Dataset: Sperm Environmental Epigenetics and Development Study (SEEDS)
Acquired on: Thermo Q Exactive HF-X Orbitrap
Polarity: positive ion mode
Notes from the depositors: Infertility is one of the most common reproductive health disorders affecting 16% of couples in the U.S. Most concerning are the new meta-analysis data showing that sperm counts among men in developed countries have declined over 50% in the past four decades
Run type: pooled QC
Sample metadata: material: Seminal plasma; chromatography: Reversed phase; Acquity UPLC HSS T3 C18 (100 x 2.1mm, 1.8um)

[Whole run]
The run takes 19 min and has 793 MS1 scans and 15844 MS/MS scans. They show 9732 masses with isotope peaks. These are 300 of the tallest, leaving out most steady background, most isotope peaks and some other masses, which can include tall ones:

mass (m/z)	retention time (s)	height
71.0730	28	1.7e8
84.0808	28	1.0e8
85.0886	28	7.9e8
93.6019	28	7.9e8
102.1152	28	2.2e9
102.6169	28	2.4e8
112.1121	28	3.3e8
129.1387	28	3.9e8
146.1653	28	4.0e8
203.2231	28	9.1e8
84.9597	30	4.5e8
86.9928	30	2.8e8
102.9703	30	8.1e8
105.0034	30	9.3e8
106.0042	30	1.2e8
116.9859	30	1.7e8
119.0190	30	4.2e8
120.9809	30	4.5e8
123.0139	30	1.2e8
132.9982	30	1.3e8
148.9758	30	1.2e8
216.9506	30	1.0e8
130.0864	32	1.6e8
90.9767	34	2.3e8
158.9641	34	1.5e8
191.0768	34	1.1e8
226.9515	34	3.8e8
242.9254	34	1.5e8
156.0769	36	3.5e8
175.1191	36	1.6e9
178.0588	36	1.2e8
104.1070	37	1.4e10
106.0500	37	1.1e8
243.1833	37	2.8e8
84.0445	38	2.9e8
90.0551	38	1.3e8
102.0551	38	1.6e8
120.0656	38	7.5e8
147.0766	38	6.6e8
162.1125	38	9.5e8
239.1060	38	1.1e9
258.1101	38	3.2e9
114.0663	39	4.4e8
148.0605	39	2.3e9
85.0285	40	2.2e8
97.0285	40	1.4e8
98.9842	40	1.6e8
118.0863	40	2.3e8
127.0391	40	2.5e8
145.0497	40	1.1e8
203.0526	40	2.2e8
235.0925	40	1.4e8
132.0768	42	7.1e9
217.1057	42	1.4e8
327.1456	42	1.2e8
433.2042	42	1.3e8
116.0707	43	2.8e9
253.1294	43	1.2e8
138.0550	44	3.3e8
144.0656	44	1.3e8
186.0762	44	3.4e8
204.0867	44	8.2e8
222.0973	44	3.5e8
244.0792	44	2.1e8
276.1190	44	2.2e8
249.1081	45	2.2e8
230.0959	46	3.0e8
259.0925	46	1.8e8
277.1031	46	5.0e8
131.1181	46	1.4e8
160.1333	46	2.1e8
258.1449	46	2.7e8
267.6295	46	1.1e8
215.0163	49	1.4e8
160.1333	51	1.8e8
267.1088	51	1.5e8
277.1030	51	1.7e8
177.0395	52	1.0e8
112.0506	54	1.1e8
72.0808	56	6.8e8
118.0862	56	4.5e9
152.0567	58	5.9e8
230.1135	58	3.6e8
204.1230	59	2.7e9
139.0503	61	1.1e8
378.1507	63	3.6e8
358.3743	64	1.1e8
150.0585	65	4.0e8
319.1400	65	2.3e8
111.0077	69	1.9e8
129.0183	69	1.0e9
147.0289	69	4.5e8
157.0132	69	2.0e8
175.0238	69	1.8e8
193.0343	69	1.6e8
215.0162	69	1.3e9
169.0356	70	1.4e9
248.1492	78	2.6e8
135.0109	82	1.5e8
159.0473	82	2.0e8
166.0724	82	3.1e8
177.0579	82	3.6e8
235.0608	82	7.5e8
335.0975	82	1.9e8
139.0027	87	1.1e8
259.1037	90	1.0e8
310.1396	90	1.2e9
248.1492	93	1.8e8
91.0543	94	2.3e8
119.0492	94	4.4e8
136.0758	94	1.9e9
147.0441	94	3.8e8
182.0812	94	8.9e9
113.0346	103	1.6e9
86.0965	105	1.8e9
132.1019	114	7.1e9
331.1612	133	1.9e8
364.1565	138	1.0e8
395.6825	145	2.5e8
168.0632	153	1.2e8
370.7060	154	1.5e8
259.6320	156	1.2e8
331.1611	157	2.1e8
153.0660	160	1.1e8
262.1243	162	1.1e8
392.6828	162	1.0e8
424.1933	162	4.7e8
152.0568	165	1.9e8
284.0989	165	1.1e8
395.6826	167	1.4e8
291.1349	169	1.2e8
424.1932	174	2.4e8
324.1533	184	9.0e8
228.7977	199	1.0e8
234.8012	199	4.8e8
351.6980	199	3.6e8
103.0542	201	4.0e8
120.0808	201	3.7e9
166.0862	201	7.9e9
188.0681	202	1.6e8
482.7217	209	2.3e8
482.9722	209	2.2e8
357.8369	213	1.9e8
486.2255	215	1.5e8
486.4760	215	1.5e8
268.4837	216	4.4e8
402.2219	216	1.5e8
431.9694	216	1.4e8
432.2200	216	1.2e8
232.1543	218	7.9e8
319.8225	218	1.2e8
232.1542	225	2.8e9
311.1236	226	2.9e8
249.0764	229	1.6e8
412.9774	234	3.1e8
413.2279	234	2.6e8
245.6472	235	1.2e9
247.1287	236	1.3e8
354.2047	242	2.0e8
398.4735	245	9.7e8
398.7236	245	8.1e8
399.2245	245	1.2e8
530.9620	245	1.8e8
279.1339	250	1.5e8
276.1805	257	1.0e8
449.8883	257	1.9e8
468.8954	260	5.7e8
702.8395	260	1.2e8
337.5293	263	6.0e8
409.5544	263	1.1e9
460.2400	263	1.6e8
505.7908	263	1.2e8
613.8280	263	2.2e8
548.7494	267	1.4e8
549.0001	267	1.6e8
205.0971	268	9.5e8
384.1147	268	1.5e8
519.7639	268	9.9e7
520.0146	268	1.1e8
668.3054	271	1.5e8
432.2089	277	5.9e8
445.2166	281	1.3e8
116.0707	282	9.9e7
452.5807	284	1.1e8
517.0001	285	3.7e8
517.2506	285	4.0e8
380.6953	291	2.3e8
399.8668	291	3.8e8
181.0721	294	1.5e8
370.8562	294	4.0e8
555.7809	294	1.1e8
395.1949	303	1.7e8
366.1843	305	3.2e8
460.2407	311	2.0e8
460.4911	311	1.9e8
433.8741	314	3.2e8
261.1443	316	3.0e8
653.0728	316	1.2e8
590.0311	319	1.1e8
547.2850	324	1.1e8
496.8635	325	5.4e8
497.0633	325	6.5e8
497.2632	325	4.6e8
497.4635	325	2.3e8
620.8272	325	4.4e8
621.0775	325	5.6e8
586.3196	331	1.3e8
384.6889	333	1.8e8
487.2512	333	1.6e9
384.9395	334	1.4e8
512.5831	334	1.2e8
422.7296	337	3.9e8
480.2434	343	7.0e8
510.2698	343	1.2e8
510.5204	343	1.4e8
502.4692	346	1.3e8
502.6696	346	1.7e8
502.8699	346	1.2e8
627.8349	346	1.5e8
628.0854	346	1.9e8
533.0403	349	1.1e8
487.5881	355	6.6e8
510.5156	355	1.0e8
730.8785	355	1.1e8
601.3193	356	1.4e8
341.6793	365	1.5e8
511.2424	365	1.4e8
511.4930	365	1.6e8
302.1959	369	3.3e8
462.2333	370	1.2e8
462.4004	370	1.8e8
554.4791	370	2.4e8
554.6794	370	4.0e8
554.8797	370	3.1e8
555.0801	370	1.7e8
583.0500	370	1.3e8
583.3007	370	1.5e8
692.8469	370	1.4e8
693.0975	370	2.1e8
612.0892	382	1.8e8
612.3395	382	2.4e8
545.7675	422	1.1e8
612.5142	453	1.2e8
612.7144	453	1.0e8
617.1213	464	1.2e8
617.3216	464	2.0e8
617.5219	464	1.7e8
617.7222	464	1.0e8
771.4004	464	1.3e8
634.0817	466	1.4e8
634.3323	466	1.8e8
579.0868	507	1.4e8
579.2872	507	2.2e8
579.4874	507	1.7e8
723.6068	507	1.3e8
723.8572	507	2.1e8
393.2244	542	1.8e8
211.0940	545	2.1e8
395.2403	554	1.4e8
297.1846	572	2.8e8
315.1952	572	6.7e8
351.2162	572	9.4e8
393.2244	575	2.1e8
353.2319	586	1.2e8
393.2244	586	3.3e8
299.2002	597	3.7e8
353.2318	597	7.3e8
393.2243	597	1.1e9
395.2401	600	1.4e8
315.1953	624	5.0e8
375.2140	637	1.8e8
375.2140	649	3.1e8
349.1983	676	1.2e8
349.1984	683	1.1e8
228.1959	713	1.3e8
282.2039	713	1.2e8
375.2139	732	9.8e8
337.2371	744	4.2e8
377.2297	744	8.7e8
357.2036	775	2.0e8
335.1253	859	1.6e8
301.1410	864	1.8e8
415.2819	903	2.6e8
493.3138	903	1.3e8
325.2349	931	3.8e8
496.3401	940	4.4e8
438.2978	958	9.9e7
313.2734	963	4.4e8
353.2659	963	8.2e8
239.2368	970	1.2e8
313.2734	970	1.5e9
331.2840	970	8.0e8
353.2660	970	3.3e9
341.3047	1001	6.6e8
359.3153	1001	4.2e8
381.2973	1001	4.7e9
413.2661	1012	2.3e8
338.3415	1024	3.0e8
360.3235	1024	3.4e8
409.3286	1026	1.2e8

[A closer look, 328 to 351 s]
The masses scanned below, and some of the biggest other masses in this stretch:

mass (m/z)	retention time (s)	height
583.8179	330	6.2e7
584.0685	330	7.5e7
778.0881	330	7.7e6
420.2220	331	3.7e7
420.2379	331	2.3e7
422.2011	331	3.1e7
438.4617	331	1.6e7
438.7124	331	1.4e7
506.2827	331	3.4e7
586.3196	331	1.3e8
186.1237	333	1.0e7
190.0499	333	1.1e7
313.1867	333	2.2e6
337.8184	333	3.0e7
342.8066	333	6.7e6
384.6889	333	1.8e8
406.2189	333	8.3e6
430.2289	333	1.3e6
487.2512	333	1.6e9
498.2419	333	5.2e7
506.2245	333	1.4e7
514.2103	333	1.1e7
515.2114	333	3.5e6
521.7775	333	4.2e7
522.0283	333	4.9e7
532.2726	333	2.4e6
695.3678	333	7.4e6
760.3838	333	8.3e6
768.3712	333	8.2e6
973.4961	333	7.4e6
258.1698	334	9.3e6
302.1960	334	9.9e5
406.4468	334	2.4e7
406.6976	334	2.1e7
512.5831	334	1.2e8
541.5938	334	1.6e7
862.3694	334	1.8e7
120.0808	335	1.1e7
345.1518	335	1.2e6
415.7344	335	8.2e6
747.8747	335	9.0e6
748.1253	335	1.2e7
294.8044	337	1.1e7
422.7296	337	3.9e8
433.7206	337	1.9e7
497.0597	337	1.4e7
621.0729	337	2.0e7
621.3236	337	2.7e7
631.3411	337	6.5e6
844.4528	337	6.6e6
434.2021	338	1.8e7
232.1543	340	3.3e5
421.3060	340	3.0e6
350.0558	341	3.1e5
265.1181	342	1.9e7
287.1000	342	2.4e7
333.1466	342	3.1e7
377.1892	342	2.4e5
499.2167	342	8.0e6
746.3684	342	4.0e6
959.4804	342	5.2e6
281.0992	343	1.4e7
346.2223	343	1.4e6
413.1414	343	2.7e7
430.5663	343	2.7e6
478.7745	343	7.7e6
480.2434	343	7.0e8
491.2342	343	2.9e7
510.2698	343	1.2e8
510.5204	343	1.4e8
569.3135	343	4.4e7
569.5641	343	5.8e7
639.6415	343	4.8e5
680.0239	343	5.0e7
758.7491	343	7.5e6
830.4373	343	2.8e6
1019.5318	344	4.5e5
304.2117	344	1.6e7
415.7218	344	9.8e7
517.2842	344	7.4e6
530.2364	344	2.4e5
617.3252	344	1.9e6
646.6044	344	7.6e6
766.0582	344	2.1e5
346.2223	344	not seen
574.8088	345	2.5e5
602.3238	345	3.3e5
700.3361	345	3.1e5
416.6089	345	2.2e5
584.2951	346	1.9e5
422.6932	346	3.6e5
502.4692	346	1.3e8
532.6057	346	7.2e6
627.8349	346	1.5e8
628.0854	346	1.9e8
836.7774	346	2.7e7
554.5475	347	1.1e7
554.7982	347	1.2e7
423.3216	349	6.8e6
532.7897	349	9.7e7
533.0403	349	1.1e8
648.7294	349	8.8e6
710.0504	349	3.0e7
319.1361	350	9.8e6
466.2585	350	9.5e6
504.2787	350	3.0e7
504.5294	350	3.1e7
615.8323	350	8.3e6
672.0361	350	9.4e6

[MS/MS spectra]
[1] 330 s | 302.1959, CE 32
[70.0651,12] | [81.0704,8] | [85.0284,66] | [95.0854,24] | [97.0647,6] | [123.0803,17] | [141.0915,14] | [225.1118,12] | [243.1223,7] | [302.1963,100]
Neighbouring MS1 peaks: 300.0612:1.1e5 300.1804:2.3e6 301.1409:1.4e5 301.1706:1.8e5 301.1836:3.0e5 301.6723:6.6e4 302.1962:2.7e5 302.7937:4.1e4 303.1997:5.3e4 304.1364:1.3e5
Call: Lipid: CAR 8:1;O (C15H27NO5, [M+H]+).
Annotated peaks:
302.1963 C15H28NO5+ precursor
243.1223 C12H19O5+ (loss of C3H9N)
225.1118 C12H17O4+
141.0915 C8H13O2+
123.0803 C8H11O+
97.0647 C6H9O+
95.0854 C7H11+
85.0284 C4H5O2+
81.0704 C6H9+
70.0651 C4H8N+

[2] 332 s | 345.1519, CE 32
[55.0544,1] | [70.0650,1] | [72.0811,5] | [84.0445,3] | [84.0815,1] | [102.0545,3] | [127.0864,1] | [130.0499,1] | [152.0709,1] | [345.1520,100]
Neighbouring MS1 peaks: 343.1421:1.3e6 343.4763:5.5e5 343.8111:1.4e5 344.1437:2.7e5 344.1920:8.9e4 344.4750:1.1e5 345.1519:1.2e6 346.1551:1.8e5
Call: Ranked ion formulas (unconfirmed): C12H21N6O6+, score 0.61. If right, neutral C12H20N6O6, [M+H]+. Under C12H21N6O6+: assigned product ions: 152.0709 C8H10NO2+, 130.0499 C5H8NO3+, 127.0864 C6H11N2O+, 102.0545 C4H8NO2+, 84.0815 C5H10N+, 84.0445 C4H6NO+, 72.0811 C4H10N+, 70.0650 C4H8N+, 55.0544 C4H7+.

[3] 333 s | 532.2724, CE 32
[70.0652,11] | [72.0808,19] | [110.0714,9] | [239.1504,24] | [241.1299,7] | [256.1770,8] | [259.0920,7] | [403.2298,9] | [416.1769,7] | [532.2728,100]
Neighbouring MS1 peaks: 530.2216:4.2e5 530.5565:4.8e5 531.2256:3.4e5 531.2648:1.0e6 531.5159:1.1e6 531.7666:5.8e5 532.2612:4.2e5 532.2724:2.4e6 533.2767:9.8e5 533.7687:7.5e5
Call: The ion is C21H38N7O9+. (p = 1.00). Class: Polypeptides.
Annotated peaks:
532.2728 C21H38N7O9+ precursor
416.1769 C16H26N5O8+
403.2298 C16H31N6O6+
259.0920 C10H15N2O6+
256.1770 C11H22N5O2+
241.1299 C10H17N4O3+
239.1504 C11H19N4O2+
110.0714 C5H8N3+
72.0808 C4H10N+
70.0652 C4H8N+

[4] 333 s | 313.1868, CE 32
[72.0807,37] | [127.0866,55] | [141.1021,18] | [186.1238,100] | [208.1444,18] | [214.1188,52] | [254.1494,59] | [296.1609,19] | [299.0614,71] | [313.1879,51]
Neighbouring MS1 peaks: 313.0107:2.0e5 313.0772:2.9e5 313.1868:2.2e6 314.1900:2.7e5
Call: Losses from the precursor: NH3 to 296.1609. Fragments with one fitting formula: 141.1021 C7H13N2O+, 127.0866 C6H11N2O+, 72.0807 C4H10N+.

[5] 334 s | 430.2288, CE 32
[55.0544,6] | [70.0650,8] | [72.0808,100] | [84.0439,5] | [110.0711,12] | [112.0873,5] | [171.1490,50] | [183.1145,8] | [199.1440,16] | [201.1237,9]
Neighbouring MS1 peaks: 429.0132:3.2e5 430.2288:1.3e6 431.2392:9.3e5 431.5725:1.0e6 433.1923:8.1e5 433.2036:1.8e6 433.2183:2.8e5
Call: Fragments with one fitting formula: 171.1490 C9H19N2O+, 110.0711 C5H8N3+, 72.0808 C4H10N+, 70.0650 C4H8N+, 55.0544 C4H7+.

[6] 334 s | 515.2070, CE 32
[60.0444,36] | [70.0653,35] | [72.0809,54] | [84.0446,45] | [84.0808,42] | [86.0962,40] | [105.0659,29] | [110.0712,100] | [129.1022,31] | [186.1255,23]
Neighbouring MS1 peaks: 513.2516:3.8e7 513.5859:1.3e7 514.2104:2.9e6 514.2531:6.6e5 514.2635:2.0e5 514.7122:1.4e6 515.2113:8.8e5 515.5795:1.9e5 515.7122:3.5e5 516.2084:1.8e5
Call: Fragments with one fitting formula: 129.1022 C6H13N2O+, 110.0712 C5H8N3+, 105.0659 C3H9N2O2+, 86.0962 C5H12N+, 84.0808 C5H10N+, 84.0446 C4H6NO+, 72.0809 C4H10N+, 70.0653 C4H8N+, 60.0444 C2H6NO+. The spectrum may be mixed.

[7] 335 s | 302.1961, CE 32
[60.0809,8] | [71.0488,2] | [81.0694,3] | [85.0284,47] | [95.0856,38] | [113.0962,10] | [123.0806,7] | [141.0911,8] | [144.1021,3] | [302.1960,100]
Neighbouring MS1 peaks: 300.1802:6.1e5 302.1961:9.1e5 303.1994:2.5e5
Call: CAR 8:1;O, C15H27NO5, [M+H]+; acylcarnitine by its class-specific fragments. The places of the oxygens and of any double bond are not determined.
Annotated peaks:
302.1960 C15H28NO5+ precursor
144.1021 C7H14NO2+
141.0911 C8H13O2+
123.0806 C8H11O+
113.0962 C7H13O+
95.0856 C7H11+
85.0284 C4H5O2+
81.0694 C6H9+
71.0488 C4H7O+
60.0809 C3H10N+

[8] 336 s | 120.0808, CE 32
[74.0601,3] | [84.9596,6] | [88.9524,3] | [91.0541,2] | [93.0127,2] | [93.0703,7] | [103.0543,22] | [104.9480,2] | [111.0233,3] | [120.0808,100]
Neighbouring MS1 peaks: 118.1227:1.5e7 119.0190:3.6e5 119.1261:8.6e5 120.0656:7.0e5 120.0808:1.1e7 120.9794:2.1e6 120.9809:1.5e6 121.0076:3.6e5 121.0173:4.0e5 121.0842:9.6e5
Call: The ion is C8H10N+. May be an in-source fragment. (p = 1.00).
Annotated peaks:
120.0808 C8H10N+ precursor
103.0543 C8H7+ (loss of NH3)
93.0703 C7H9+ (loss of HCN)
91.0541 C7H7+ (loss of CH3N)

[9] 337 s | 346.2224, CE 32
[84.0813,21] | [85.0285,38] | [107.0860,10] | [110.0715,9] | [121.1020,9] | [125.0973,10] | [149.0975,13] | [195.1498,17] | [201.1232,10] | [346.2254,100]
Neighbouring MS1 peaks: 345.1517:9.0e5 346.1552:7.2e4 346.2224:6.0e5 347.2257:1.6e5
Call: Fragments with one fitting formula: 110.0715 C5H8N3+, 107.0860 C8H11+, 85.0285 C4H5O2+, 84.0813 C5H10N+.

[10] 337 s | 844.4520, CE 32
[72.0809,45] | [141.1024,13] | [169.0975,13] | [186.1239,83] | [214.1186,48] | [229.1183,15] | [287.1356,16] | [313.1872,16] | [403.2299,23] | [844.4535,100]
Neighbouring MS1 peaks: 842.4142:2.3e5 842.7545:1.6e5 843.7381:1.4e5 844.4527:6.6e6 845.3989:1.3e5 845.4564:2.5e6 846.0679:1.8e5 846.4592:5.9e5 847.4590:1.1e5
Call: Likely formula C35H61N11O13 ([M+H]+, ion C35H62N11O13+). (p = 0.93).
Candidates for C35H61N11O13 [M+H]+, with the chance of each:
CC(C)C(NC(=O)C(N)CC(N)=O)C(=O)NC(C(=O)NC(CCC(=O)O)C(=O)NC(C(=O)NC(CCCNC(=N)N)C(=O)NC(CCC(=O)O)C(=O)O)C(C)C)C(C)C (in silico) (13%)
not listed (87%)
Annotated peaks:
844.4535 C35H62N11O13+ precursor
313.1872 C14H25N4O4+
229.1183 C10H17N2O4+
214.1186 C9H16N3O3+
186.1239 C8H16N3O2+
169.0975 C8H13N2O2+
141.1024 C7H13N2O+
72.0809 C4H10N+

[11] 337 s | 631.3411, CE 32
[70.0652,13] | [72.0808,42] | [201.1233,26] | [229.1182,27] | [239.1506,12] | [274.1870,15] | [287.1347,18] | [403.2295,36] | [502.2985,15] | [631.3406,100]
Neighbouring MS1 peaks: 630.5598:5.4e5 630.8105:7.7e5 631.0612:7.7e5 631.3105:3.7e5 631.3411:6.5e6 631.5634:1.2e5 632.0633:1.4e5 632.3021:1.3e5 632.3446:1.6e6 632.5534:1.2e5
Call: Likely formula C26H46N8O10 ([M+H]+, ion C26H47N8O10+). (p = 1.00).
Candidates for C26H46N8O10 [M+H]+, with the chance of each:
CC(C)C(NC(=O)C(N)CCC(=O)O)C(=O)NC(C(=O)NC(CCCNC(=N)N)C(=O)NC(CCC(=O)O)C(=O)O)C(C)C (in silico) (11%)
not listed (89%)
Annotated peaks:
631.3406 C26H47N8O10+ precursor
502.2985 C21H40N7O7+
274.1870 C11H24N5O3+
239.1506 C11H19N4O2+
229.1182 C10H17N2O4+
201.1233 C9H17N2O3+
72.0808 C4H10N+
70.0652 C4H8N+

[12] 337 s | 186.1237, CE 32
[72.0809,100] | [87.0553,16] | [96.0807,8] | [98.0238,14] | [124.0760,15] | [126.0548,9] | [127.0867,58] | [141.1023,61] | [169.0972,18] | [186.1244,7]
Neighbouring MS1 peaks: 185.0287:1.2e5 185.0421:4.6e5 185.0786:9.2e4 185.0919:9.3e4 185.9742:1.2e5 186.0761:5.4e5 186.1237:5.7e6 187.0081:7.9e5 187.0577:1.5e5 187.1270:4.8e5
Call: Ion formula probably C8H16N3O2+. (p = 0.89). Class: Carboxylic acids and derivatives.
Annotated peaks:
186.1244 C8H16N3O2+ precursor
169.0972 C8H13N2O2+ (loss of NH3)
141.1023 C7H13N2O+ (loss of CH3NO)
127.0867 C6H11N2O+ (loss of C2H5NO)
126.0548 C6H8NO2+ (loss of C2H8N2)
124.0760 C7H10NO+ (loss of CH6N2O)
98.0238 C4H4NO2+ (loss of C4H12N2)
96.0807 C6H10N+ (loss of C2H6N2O2)
87.0553 C3H7N2O+ (loss of C5H9NO)
72.0809 C4H10N+

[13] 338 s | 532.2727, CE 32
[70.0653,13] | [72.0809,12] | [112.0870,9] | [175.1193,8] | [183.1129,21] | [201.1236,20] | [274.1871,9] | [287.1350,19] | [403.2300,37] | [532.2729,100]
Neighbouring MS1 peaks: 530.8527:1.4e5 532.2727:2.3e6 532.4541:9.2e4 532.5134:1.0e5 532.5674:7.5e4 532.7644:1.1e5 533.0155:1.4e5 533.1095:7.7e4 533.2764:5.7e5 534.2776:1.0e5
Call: Likely formula C21H37N7O9 ([M+H]+, ion C21H38N7O9+). (p = 1.00). Class: Polypeptides.
Candidates for C21H37N7O9 [M+H]+, with the chance of each:
CC(C)C(NC(=O)C(N)CCC(=O)O)C(=O)NC(CCCNC(=N)N)C(=O)NC(CCC(=O)O)C(=O)O (in silico) (11%)
not listed (89%)
Annotated peaks:
532.2729 C21H38N7O9+ precursor
403.2300 C16H31N6O6+
287.1350 C11H19N4O5+
274.1871 C11H24N5O3+
201.1236 C9H17N2O3+
183.1129 C9H15N2O2+
175.1193 C6H15N4O2+
112.0870 C5H10N3+
72.0809 C4H10N+
70.0653 C4H8N+

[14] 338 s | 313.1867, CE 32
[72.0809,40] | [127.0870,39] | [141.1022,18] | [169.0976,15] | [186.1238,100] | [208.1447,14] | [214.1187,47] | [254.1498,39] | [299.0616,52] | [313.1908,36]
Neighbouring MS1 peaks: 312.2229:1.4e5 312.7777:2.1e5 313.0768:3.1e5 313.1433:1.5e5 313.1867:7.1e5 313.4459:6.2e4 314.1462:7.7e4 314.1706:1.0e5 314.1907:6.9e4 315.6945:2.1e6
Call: Fragments with one fitting formula: 169.0976 C8H13N2O2+, 141.1022 C7H13N2O+, 127.0870 C6H11N2O+, 72.0809 C4H10N+. The spectrum may be mixed.

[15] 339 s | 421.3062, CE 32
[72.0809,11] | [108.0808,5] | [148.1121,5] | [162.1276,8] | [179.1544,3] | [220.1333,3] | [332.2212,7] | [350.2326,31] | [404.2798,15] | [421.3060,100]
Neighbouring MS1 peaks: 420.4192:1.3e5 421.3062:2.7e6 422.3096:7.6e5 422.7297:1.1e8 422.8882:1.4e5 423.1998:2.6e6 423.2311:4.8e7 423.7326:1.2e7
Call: Ion formula probably C24H41N2O4+. (p = 0.68).
Annotated peaks:
421.3060 C24H41N2O4+ precursor
404.2798 C24H38NO4+ (loss of NH3)
350.2326 C20H32NO4+ (loss of C4H9N)
332.2212 C20H30NO3+ (loss of C4H11NO)
220.1333 C13H18NO2+
179.1544 C11H19N2+
162.1276 C11H16N+
148.1121 C10H14N+
108.0808 C7H10N+
72.0809 C4H10N+

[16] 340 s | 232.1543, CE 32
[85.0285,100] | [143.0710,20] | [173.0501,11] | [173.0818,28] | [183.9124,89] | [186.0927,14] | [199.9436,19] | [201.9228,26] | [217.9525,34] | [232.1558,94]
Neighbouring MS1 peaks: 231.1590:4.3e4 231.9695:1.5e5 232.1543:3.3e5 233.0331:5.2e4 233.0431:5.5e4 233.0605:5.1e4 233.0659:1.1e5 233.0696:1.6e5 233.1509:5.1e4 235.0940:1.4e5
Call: Ion formula probably C11H22NO4+. This spectrum alone may not be enough to confirm it.

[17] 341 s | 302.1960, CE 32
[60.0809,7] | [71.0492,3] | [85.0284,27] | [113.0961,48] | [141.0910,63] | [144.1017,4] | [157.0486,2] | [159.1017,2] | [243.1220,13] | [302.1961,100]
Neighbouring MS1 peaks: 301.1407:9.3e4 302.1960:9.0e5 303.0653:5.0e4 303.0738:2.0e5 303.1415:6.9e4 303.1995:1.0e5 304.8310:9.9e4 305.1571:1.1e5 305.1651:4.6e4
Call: Fragments are those of a acylcarnitine. Mass fits CAR 8:1;O, C15H27NO5, as [M+H]+. The places of the oxygens and of any double bond are not determined.
Annotated peaks:
302.1961 C15H28NO5+ precursor
243.1220 C12H19O5+ (loss of C3H9N)
144.1017 C7H14NO2+
141.0910 C8H13O2+
113.0961 C7H13O+
85.0284 C4H5O2+
71.0492 C4H7O+
60.0809 C3H10N+

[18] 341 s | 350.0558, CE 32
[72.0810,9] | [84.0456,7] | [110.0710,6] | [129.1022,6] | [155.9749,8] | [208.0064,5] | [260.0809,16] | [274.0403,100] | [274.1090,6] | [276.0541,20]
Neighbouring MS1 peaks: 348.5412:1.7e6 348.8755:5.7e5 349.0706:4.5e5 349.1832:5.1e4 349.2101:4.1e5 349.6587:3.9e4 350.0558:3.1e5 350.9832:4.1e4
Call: Fragments with one fitting formula: 129.1022 C6H13N2O+, 110.0710 C5H8N3+, 72.0810 C4H10N+.

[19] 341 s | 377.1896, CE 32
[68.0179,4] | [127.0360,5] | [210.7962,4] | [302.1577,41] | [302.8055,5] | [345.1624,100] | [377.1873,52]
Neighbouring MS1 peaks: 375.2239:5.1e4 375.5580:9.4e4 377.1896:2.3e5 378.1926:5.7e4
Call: Losses from the precursor: C2H5NO2 to 302.1577. Ranked ion formulas (unconfirmed): C20H29N2O3S+, score 0.51. If right, neutral C20H28N2O3S, [M+H]+. Under C20H29N2O3S+: assigned product ions: 345.1624 C19H25N2O2S+, 302.1577 C18H24NOS+.

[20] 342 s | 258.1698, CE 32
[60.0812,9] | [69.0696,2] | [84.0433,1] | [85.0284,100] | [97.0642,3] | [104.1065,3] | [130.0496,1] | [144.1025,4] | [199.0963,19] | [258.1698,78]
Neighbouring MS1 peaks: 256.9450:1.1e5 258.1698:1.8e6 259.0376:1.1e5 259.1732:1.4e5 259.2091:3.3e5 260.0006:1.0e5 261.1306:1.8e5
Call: Fragments are those of a acylcarnitine. Mass fits CAR 6:1, C13H23NO4, as [M+H]+.
Annotated peaks:
258.1698 C13H24NO4+ precursor
199.0963 C10H15O4+ (loss of C3H9N)
144.1025 C7H14NO2+
85.0284 C4H5O2+
60.0812 C3H10N+

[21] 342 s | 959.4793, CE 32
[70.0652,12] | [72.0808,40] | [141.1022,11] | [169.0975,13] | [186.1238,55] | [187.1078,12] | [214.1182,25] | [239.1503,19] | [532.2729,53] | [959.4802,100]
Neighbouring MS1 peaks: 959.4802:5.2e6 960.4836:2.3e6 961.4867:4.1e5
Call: Likely formula C39H66N12O16 ([M+H]+, ion C39H67N12O16+). (p = 0.91).
Annotated peaks:
959.4802 C39H67N12O16+ precursor
239.1503 C11H19N4O2+
214.1182 C9H16N3O3+
187.1078 C8H15N2O3+
186.1238 C8H16N3O2+
169.0975 C8H13N2O2+
141.1022 C7H13N2O+
72.0808 C4H10N+
70.0652 C4H8N+

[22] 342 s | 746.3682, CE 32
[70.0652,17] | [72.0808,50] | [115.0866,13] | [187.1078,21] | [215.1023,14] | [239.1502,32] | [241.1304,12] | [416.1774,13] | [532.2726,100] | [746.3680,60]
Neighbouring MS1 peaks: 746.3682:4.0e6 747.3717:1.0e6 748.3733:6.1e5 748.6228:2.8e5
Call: Likely formula C30H51N9O13 ([M+H]+, ion C30H52N9O13+). (p = 0.97). Class: Carboxylic acids and derivatives.
Candidates for C30H51N9O13 [M+H]+, with the chance of each:
CC(C)C(N)C(=O)NC(CC(=O)O)C(=O)NC(C(=O)NC(CCCNC(=N)N)C(=O)NC(CCC(=O)O)C(=O)NC(CCC(=O)O)C(=O)O)C(C)C (in silico) (13%)
not listed (87%)
Annotated peaks:
746.3680 C30H52N9O13+ precursor
241.1304 C10H17N4O3+
239.1502 C11H19N4O2+
215.1023 C9H15N2O4+
187.1078 C8H15N2O3+
115.0866 C5H11N2O+
72.0808 C4H10N+
70.0652 C4H8N+

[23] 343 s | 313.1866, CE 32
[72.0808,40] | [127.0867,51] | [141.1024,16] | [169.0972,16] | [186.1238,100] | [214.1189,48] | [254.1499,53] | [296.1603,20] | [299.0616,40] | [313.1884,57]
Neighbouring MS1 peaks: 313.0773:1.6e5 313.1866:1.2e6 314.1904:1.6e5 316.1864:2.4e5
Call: The ion is C14H25N4O4+. (p = 0.99).
Annotated peaks:
313.1884 C14H25N4O4+ precursor
296.1603 C14H22N3O4+ (loss of NH3)
254.1499 C12H20N3O3+ (loss of C2H5NO)
214.1189 C9H16N3O3+ (loss of C5H9NO)
186.1238 C8H16N3O2+
169.0972 C8H13N2O2+
141.1024 C7H13N2O+
127.0867 C6H11N2O+
72.0808 C4H10N+

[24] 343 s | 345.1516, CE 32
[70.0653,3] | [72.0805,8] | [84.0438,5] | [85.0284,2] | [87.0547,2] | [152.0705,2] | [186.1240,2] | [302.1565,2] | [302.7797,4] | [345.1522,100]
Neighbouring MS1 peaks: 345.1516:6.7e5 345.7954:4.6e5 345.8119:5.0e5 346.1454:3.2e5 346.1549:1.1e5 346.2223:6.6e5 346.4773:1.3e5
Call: Fragments with one fitting formula: 152.0705 C8H10NO2+, 87.0547 C3H7N2O+, 85.0284 C4H5O2+, 72.0805 C4H10N+, 70.0653 C4H8N+. The spectrum may be mixed.

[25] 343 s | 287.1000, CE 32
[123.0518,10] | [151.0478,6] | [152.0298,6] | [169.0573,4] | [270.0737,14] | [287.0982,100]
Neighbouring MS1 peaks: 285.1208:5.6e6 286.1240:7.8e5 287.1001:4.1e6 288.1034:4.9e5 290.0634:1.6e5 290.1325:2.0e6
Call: Neutral formula C13H16N2O4 ([M+Na]+); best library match Phenylacetylglutamine, SMILES NC(=O)CCC(NC(=O)Cc1ccccc1)C(=O)O. No standard was run, so an isomer is possible. Compound class: Organic acids and derivatives > Carboxylic acids and derivatives.
Annotated peaks:
287.0982 C13H16N2NaO4+ precursor
270.0737 C13H13NNaO4+ (loss of NH3)
151.0478 C5H8N2NaO2+

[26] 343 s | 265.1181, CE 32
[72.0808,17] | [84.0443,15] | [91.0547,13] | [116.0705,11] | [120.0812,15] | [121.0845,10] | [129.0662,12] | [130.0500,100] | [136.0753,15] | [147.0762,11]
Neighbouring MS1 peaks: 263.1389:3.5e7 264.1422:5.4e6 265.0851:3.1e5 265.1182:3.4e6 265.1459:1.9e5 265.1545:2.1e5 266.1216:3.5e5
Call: Appears at about the same time as scan 25, and the two masses fit one molecule, C13H16N2O4, as [M+Na]+ there and [M+H]+ here. Level 3: C13H16N2O4 | [M+H]+ | Phenylacetylglutamine or isomer | NC(=O)CCC(NC(=O)Cc1ccccc1)C(=O)O. Belongs to Organic acids and derivatives / Carboxylic acids and derivatives.
Annotated peaks:
147.0762 C5H11N2O3+
136.0753 C8H10NO+
130.0500 C5H8NO3+
129.0662 C5H9N2O2+
91.0547 C7H7+
84.0443 C4H6NO+

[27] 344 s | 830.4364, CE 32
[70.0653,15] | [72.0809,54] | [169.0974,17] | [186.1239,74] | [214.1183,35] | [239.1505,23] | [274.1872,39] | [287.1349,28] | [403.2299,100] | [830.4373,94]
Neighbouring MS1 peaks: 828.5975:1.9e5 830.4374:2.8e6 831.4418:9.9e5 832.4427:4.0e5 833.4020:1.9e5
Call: Likely formula C34H59N11O13 ([M+H]+, ion C34H60N11O13+). (p = 0.91).
Candidates for C34H59N11O13 [M+H]+, with the chance of each:
CC(C)C(NC(=O)C(N)CC(N)=O)C(=O)NC(C(=O)NC(CC(=O)O)C(=O)NC(C(=O)NC(CCCNC(=N)N)C(=O)NC(CCC(=O)O)C(=O)O)C(C)C)C(C)C (in silico) (11%)
not listed (89%)
Annotated peaks:
830.4373 C34H60N11O13+ precursor
274.1872 C11H24N5O3+
239.1505 C11H19N4O2+
214.1183 C9H16N3O3+
186.1239 C8H16N3O2+
169.0974 C8H13N2O2+
72.0809 C4H10N+
70.0653 C4H8N+

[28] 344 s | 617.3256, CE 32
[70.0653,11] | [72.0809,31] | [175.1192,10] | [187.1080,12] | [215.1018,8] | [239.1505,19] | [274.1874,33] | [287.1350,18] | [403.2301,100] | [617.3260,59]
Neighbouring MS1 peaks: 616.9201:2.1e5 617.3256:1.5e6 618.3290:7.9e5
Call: Likely formula C25H44N8O10 ([M+H]+, ion C25H45N8O10+). (p = 0.99). Class: Carboxylic acids and derivatives.
Candidates for C25H44N8O10 [M+H]+, with the chance of each:
CC(C)C(N)C(=O)NC(CC(=O)O)C(=O)NC(C(=O)NC(CCCNC(=N)N)C(=O)NC(CCC(=O)O)C(=O)O)C(C)C (in silico) (7%)
CC(C)C(NC(=O)C(N)CC(=O)O)C(=O)NC(C(=O)NC(CCCNC(=N)N)C(=O)NC(CCC(=O)O)C(=O)O)C(C)C (in silico) (5%)
not listed (88%)
Annotated peaks:
617.3260 C25H45N8O10+ precursor
287.1350 C11H19N4O5+
274.1874 C11H24N5O3+
239.1505 C11H19N4O2+
187.1080 C8H15N2O3+
175.1192 C6H15N4O2+
72.0809 C4H10N+
70.0653 C4H8N+

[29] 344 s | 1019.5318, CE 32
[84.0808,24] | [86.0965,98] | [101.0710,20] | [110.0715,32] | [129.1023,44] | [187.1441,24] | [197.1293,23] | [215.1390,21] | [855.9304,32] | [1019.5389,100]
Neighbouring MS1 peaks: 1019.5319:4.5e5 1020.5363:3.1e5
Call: Fragments with one fitting formula: 129.1023 C6H13N2O+, 110.0715 C5H8N3+, 101.0710 C4H9N2O+, 86.0965 C5H12N+, 84.0808 C5H10N+.

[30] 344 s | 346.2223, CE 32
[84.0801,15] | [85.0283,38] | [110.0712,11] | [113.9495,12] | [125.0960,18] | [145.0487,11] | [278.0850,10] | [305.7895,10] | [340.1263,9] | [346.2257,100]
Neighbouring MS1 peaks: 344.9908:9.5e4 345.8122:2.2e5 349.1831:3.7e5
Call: Fragments with one fitting formula: 125.0960 C8H13O+, 110.0712 C5H8N3+, 85.0283 C4H5O2+.

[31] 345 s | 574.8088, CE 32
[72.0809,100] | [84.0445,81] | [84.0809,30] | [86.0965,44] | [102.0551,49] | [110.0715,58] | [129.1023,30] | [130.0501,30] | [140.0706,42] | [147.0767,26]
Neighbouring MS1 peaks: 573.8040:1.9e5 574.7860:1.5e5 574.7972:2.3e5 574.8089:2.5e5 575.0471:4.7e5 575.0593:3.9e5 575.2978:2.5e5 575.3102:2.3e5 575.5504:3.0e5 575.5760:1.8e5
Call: Fragments with one fitting formula: 147.0767 C5H11N2O3+, 140.0706 C7H10NO2+, 130.0501 C5H8NO3+, 129.1023 C6H13N2O+, 110.0715 C5H8N3+, 102.0551 C4H8NO2+, 86.0965 C5H12N+, 84.0809 C5H10N+, 84.0445 C4H6NO+, 72.0809 C4H10N+. The spectrum may be mixed.

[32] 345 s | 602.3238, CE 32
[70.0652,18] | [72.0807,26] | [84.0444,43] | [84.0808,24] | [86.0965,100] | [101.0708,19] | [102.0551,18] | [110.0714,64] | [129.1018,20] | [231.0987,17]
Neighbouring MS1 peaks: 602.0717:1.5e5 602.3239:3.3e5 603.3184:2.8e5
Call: Fragments with one fitting formula: 110.0714 C5H8N3+, 102.0551 C4H8NO2+, 101.0708 C4H9N2O+, 86.0965 C5H12N+, 84.0808 C5H10N+, 84.0444 C4H6NO+, 72.0807 C4H10N+, 70.0652 C4H8N+.

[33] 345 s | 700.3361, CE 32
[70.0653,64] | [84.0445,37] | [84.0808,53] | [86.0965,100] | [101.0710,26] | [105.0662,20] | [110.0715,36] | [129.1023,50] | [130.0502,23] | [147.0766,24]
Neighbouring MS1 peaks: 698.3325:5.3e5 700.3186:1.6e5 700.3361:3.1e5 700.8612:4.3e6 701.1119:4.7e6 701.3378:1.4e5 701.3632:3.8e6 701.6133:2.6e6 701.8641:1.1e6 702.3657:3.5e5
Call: Fragments with one fitting formula: 147.0766 C5H11N2O3+, 130.0502 C5H8NO3+, 129.1023 C6H13N2O+, 110.0715 C5H8N3+, 105.0662 C3H9N2O2+, 101.0710 C4H9N2O+, 86.0965 C5H12N+, 84.0808 C5H10N+, 84.0445 C4H6NO+, 70.0653 C4H8N+. The spectrum may be mixed.

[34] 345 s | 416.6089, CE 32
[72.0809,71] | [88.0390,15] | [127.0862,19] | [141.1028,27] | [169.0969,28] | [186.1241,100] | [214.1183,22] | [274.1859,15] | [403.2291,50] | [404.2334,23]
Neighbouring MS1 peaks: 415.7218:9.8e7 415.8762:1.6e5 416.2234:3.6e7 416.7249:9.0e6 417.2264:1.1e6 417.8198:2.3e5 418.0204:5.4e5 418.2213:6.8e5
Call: Fragments with one fitting formula: 169.0969 C8H13N2O2+, 141.1028 C7H13N2O+, 88.0390 C3H6NO2+, 72.0809 C4H10N+. The spectrum may be mixed.

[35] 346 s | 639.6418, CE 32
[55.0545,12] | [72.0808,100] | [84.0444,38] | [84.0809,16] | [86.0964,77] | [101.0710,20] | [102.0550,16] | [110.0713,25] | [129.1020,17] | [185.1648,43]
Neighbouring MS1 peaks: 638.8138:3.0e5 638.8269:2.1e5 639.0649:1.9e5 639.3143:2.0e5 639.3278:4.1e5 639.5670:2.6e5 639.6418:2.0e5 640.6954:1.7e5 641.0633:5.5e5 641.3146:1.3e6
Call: Fragments with one fitting formula: 129.1020 C6H13N2O+, 110.0713 C5H8N3+, 102.0550 C4H8NO2+, 101.0710 C4H9N2O+, 86.0964 C5H12N+, 84.0809 C5H10N+, 84.0444 C4H6NO+, 72.0808 C4H10N+, 55.0545 C4H7+. Ranked ion formulas (unconfirmed): C40H83N2O3+, score 0.15. The spectrum may be mixed.

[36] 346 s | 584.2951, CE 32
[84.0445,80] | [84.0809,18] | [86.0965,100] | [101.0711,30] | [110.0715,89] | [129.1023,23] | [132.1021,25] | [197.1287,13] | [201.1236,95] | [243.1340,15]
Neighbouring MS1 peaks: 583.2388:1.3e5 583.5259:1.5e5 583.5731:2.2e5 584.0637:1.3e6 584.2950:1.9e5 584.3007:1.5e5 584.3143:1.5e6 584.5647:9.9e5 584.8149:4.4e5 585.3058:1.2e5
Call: Fragments with one fitting formula: 132.1021 C6H14NO2+, 129.1023 C6H13N2O+, 110.0715 C5H8N3+, 101.0711 C4H9N2O+, 86.0965 C5H12N+, 84.0809 C5H10N+, 84.0445 C4H6NO+. Ranked ion formulas (unconfirmed): C29H43N3NaO8+, score 0.08. The spectrum may be mixed.

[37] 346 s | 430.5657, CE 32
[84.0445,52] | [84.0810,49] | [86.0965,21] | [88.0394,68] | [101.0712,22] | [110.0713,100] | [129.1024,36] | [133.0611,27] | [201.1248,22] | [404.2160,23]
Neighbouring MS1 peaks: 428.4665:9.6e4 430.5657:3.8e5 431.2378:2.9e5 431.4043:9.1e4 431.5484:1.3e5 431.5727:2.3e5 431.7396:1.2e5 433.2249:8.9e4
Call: Fragments with one fitting formula: 129.1024 C6H13N2O+, 110.0713 C5H8N3+, 101.0712 C4H9N2O+, 88.0394 C3H6NO2+, 86.0965 C5H12N+, 84.0810 C5H10N+, 84.0445 C4H6NO+.

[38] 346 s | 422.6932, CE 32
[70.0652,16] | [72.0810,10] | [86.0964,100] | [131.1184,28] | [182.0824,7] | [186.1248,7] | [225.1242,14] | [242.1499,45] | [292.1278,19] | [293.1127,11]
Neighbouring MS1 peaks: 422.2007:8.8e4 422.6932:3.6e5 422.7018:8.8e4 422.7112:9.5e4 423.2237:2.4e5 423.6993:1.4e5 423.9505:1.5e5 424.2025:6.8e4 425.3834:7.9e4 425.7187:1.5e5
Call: Fragments with one fitting formula: 131.1184 C6H15N2O+, 86.0964 C5H12N+, 72.0810 C4H10N+, 70.0652 C4H8N+. The spectrum may be mixed.

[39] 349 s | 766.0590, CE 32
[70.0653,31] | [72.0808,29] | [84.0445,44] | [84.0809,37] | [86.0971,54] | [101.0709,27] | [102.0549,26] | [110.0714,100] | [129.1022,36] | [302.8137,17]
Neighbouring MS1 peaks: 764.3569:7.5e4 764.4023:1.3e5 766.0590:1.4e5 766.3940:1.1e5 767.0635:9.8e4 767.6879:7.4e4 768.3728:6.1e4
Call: Fragments with one fitting formula: 129.1022 C6H13N2O+, 110.0714 C5H8N3+, 102.0549 C4H8NO2+, 101.0709 C4H9N2O+, 84.0809 C5H10N+, 84.0445 C4H6NO+, 72.0808 C4H10N+, 70.0653 C4H8N+.

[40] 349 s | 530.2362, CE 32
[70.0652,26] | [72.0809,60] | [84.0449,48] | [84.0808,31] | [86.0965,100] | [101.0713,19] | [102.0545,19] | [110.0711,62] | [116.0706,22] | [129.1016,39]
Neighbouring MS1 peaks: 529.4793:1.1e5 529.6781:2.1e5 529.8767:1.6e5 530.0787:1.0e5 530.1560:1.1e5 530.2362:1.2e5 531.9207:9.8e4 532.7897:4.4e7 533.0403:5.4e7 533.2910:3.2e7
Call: Fragments with one fitting formula: 116.0706 C5H10NO2+, 110.0711 C5H8N3+, 102.0545 C4H8NO2+, 101.0713 C4H9N2O+, 86.0965 C5H12N+, 84.0808 C5H10N+, 84.0449 C4H6NO+, 72.0809 C4H10N+, 70.0652 C4H8N+. The spectrum may be mixed.

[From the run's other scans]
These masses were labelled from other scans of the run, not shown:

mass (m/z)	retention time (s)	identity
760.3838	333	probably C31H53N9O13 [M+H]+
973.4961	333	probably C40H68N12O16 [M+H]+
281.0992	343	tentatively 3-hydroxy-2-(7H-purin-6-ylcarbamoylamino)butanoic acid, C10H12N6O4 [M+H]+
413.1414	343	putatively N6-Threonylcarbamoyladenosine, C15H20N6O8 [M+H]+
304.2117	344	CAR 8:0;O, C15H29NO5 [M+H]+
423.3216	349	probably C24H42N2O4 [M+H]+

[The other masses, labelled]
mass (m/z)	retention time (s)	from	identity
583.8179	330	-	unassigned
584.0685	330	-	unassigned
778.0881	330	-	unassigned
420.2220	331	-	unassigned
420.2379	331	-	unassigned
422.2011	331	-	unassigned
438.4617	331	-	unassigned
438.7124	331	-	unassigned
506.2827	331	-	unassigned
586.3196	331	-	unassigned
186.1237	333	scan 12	tentatively C8H16N3O2+
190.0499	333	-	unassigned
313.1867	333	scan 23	C14H25N4O4+
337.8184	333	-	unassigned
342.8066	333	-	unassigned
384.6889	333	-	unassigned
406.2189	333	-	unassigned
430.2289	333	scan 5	unassigned
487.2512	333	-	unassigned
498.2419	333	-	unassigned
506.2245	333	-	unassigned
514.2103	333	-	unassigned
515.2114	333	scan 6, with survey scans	probably an isotope peak of 514.2103
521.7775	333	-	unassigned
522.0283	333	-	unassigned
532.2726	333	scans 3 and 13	probably C21H37N7O9 [M+H]+
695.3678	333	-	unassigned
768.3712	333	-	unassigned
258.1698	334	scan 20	CAR 6:1, C13H23NO4 [M+H]+
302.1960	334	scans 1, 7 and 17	CAR 8:1;O, C15H27NO5 [M+H]+
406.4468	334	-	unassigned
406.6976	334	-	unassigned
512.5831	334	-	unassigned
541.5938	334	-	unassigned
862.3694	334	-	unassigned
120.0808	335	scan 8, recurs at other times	C8H10N+ (perhaps background, or a peak's tail)
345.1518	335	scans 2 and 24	unassigned
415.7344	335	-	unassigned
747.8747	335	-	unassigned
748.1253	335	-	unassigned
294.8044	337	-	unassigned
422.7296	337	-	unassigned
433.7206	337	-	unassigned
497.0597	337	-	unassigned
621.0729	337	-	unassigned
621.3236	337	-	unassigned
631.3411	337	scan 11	probably C26H46N8O10 [M+H]+
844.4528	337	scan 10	probably C35H61N11O13 [M+H]+
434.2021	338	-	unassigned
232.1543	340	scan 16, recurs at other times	tentatively C11H22NO4+ (perhaps background, or a peak's tail)
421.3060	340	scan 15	tentatively C24H41N2O4+
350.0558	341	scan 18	unassigned
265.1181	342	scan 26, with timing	probably [M+H]+ of the molecule that gives 287.1000 (putatively Phenylacetylglutamine)
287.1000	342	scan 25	putatively Phenylacetylglutamine, C13H16N2O4 [M+Na]+
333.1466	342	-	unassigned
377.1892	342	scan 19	unassigned
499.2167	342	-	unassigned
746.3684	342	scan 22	probably C30H51N9O13 [M+H]+
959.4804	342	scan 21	probably C39H66N12O16 [M+H]+
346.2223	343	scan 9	unassigned
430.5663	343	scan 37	unassigned
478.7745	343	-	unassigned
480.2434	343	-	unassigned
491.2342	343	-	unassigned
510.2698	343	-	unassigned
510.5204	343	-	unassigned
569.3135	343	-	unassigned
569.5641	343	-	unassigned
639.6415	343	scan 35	unassigned
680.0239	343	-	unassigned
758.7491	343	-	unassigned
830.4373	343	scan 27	probably C34H59N11O13 [M+H]+
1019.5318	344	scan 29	unassigned
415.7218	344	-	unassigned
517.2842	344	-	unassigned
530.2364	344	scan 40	unassigned
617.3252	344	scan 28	probably C25H44N8O10 [M+H]+
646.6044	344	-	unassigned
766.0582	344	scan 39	unassigned
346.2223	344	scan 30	unassigned
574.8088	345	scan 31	unassigned
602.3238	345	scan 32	unassigned
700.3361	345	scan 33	unassigned
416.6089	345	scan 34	unassigned
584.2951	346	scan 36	unassigned
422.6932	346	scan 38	unassigned
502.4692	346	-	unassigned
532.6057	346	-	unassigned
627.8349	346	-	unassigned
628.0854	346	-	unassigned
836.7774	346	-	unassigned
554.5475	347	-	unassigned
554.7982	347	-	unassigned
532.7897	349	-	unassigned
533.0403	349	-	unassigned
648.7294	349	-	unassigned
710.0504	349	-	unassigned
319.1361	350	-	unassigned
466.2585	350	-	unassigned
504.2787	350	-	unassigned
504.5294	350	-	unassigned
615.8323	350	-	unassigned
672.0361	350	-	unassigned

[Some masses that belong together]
- At 342 s, 2 masses probably come from one molecule, putatively Phenylacetylglutamine (C13H16N2O4): 287.1000 [M+Na]+ and 265.1181 [M+H]+.